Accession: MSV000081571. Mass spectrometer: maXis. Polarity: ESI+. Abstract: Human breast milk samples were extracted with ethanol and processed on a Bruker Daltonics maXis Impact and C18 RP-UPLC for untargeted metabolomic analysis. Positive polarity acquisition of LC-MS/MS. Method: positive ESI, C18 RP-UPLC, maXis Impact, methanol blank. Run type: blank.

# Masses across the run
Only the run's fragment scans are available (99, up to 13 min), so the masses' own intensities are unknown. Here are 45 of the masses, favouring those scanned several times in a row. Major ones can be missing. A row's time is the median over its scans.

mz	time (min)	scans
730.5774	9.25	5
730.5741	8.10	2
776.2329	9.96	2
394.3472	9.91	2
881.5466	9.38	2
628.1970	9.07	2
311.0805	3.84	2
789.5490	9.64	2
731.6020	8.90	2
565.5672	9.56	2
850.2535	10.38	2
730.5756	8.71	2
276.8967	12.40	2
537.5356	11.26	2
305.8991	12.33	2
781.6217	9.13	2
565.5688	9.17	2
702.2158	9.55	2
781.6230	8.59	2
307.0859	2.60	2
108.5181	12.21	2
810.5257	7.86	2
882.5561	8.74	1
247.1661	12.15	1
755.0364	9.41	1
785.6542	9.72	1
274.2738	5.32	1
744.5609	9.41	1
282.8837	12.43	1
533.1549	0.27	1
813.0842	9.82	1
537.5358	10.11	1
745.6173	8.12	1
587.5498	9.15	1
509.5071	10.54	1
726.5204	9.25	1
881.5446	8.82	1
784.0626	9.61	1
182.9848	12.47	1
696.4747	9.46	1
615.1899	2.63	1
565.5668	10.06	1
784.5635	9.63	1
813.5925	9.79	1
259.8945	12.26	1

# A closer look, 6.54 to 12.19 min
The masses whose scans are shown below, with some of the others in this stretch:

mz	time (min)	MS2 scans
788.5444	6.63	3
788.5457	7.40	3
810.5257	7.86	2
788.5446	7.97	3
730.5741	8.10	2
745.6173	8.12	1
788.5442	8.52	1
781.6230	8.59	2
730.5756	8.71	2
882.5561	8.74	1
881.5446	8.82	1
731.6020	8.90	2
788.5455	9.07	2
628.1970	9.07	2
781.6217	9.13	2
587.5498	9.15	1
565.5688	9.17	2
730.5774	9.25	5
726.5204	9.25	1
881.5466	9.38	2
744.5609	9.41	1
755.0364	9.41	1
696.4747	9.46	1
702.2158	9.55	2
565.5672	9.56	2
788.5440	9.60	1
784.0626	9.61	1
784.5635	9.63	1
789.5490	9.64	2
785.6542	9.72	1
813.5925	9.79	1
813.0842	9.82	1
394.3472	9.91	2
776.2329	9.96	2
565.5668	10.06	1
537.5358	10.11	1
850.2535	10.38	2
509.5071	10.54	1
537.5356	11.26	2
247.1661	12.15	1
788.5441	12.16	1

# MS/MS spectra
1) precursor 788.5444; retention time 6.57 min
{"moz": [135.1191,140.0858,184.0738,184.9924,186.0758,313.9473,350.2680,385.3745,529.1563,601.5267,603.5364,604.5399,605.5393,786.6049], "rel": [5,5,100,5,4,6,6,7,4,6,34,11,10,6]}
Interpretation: Fragments are those of a phosphatidylserine. Mass fits PS 36:2, C42H78NO10P, as [M+H]+. Only the total of carbons and double bonds is known.
Fragment ions: 350.2680 C21H36NO3+; 603.5364 C39H71O4+

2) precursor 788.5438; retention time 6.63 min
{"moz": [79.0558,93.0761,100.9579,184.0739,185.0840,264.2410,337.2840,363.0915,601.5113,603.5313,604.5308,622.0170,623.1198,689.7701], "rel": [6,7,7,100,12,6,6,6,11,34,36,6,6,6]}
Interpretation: Lipid: PS 36:2 (C42H78NO10P, [M+H]+).
Fragment ions: 185.0840 C12H11NO+•; 604.5308 C38H70NO4+

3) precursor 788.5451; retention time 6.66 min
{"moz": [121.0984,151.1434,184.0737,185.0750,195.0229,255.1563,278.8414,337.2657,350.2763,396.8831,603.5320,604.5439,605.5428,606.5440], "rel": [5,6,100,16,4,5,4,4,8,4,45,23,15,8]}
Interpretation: [M+H]+ of PS 36:2, C42H78NO10P (rule-based lipid annotation).
Fragment ions: 603.5320 C39H71O4+; 604.5439 C35H75NO4P+; 606.5440 C38H72NO4+

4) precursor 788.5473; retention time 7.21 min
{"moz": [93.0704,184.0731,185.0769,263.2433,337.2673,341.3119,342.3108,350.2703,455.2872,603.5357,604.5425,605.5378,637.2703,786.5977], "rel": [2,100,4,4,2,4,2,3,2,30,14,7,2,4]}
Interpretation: Level 3: PS 36:2 | C42H78NO10P | [M+H]+. Only the total of carbons and double bonds is known.
Fragment ions: 603.5357 C39H71O4+; 604.5425 C35H75NO4P+

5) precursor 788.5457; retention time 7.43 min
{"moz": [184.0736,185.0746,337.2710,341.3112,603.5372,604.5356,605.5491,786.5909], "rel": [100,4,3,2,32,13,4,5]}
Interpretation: PS 36:2, C42H78NO10P, [M+H]+; phosphatidylserine by its class-specific fragments.
Fragment ions: 603.5372 C39H71O4+; 605.5491 C39H73O4+

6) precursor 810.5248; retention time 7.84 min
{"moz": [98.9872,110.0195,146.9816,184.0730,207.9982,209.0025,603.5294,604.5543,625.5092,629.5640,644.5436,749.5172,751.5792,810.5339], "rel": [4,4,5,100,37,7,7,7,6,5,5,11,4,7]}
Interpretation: Ion formula C44H77NO10P+; adduct and structure open. Confidence 0.94. Class: Glycerophospholipids.

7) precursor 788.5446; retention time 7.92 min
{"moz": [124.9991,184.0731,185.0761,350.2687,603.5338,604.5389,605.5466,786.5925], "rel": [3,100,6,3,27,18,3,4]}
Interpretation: C42H79NO10P+; most likely C42H78NO10P as [M+H]+. No structure assigned. Confidence 0.99.
Fragment ions: 603.5338 C39H71O4+

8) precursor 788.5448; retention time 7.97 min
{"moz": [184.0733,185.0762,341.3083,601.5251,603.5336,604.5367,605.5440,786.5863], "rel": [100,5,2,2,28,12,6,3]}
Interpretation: C42H79NO10P+; most likely C42H78NO10P as [M+H]+. No structure assigned. Confidence 0.99. Class: Glycerophospholipids.
Fragment ions: 603.5336 C39H71O4+

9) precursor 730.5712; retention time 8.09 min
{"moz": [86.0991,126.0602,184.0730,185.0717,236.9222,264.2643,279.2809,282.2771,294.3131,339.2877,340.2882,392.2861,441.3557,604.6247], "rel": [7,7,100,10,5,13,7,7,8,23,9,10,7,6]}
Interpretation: Formula only (level 4): ion C41H81NO7P+; adduct uncertain.
Fragment ions: 339.2877 C21H39O3+

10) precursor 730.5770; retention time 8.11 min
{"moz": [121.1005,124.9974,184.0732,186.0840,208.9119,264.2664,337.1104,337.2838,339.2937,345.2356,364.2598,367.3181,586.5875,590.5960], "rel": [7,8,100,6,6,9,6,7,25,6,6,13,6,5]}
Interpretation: Formula only (level 4): ion C41H81NO7P+; adduct uncertain.
Fragment ions: 121.1005 C9H13+; 339.2937 C24H37N+•; 364.2598 C18H39NO4P+

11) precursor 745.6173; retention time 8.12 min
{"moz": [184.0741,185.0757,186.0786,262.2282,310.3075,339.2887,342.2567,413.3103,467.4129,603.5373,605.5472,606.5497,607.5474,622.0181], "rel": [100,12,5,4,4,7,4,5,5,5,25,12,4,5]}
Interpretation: SM 37:1;O2, C42H85N2O6P, [M+H]+; sphingomyelin by its class-specific fragments.
Fragment ions: 339.2887 C21H39O3+

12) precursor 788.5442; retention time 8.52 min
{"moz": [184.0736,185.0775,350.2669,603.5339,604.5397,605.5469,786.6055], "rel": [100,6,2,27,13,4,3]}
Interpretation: C42H79NO10P+; most likely C42H78NO10P as [M+H]+. No structure assigned. Confidence 0.99.
Fragment ions: 603.5339 C39H71O4+

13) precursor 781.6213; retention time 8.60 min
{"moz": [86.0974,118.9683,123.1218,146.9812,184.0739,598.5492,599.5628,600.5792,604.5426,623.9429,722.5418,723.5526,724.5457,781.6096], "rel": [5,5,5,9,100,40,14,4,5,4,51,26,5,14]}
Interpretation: Ion formula C43H87N2NaO6P+; adduct and structure open. Confidence 0.96. Class: Sphingolipids.
Fragment ions: 146.9812 C2H5NaO4P+

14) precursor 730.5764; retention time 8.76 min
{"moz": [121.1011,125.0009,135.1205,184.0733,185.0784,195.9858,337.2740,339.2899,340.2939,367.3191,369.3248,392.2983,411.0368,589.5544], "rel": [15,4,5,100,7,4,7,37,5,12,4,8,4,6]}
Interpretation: Ion formula C41H81NO7P+; adduct and structure open. Confidence 0.91.
Fragment ions: 121.1011 C9H13+; 337.2740 C21H37O3+; 339.2899 C21H39O3+; 367.3191 C23H43O3+; 589.5544 C39H73O3+

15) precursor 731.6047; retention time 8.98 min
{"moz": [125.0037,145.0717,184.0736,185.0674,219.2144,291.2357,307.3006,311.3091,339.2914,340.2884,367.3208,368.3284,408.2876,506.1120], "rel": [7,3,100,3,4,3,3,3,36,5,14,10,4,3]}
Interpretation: SM 36:1;O2, C41H83N2O6P, [M+H]+; sphingomyelin by its class-specific fragments.
Fragment ions: 367.3208 C23H43O3+

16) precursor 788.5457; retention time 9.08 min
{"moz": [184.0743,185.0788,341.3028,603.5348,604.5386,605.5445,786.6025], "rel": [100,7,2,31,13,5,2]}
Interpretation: Level 3: PS 36:2 | C42H78NO10P | [M+H]+.
Fragment ions: 603.5348 C39H71O4+

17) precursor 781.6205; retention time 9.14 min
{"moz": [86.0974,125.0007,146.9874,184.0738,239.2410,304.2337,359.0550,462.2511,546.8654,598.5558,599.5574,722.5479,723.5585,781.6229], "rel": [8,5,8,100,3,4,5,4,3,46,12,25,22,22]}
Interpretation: Ion formula C43H87N2NaO6P+; adduct and structure open. Confidence 0.96. Class: Sphingolipids.
Fragment ions: 86.0974 C5H12N+; 722.5479 C40H78NNaO6P+ (loss of C3H9N); 781.6229 C43H87N2NaO6P+ (precursor)

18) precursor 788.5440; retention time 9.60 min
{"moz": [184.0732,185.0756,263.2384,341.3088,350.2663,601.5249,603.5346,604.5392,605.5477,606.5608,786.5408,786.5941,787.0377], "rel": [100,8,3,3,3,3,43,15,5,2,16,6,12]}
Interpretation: Level 3: PS 36:2 | C42H78NO10P | [M+H]+.
Fragment ions: 603.5346 C39H71O4+; 605.5477 C39H73O4+

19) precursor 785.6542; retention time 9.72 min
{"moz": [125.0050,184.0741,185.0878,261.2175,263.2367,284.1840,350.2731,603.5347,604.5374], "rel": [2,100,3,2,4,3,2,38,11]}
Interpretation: sphingomyelin; SM 40:2;O2; C45H89N2O6P; [M+H]+.

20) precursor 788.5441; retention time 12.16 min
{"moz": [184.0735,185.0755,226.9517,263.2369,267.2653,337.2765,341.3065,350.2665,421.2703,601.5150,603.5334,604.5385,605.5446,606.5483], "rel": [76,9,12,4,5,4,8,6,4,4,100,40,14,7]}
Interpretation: phosphatidylserine; PS 36:2; C42H78NO10P; [M+H]+.
Fragment ions: 263.2369 C18H31O+; 341.3065 C21H41O3+; 603.5334 C39H71O4+

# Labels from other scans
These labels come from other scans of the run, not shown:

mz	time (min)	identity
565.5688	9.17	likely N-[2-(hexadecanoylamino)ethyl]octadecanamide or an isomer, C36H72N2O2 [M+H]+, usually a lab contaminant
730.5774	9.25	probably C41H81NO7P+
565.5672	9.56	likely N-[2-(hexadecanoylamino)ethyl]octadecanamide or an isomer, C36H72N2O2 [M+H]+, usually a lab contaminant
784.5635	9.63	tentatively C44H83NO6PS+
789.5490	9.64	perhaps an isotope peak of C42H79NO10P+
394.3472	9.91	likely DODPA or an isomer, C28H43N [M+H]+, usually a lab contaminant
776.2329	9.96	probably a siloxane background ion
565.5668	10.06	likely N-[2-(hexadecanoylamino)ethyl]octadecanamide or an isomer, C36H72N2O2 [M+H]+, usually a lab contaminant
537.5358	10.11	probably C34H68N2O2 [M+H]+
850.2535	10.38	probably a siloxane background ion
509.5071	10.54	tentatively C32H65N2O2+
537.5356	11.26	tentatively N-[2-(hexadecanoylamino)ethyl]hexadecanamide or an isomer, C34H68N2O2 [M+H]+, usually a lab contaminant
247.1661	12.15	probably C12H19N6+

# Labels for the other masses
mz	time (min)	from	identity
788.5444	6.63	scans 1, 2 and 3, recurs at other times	PS 36:2, C42H78NO10P [M+H]+ (perhaps background, or a peak's tail)
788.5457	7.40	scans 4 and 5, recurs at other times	PS 36:2, C42H78NO10P [M+H]+ (perhaps background, or a peak's tail)
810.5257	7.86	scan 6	C44H77NO10P+
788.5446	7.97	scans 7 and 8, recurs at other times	probably C42H78NO10P [M+H]+ (perhaps background, or a peak's tail)
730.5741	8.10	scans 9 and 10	C41H81NO7P+
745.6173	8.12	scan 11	SM 37:1;O2, C42H85N2O6P [M+H]+
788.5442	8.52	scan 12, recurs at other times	probably C42H78NO10P [M+H]+ (perhaps background, or a peak's tail)
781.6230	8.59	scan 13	C43H87N2NaO6P+
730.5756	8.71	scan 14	C41H81NO7P+
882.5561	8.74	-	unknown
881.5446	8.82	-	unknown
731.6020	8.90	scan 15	SM 36:1;O2, C41H83N2O6P [M+H]+
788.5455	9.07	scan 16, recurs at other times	PS 36:2, C42H78NO10P [M+H]+ (perhaps background, or a peak's tail)
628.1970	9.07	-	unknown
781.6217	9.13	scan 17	C43H87N2NaO6P+
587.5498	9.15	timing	probably [M+Na]+ of the molecule that gives 565.5688 (likely N-[2-(hexadecanoylamino)ethyl]octadecanamide or an isomer), usually a lab contaminant
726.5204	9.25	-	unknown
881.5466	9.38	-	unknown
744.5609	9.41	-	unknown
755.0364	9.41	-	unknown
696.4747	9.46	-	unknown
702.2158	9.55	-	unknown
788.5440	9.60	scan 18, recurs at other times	PS 36:2, C42H78NO10P [M+H]+ (perhaps background, or a peak's tail)
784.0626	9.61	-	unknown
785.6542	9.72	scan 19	SM 40:2;O2, C45H89N2O6P [M+H]+
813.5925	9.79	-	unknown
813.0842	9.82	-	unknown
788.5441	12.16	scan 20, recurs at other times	PS 36:2, C42H78NO10P [M+H]+ (perhaps background, or a peak's tail)

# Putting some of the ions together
- At 9.17 min, 2 masses probably come from one molecule, likely N-[2-(hexadecanoylamino)ethyl]octadecanamide or an isomer (C36H72N2O2), usually a lab contaminant: 565.5688 [M+H]+ and 587.5498 [M+Na]+.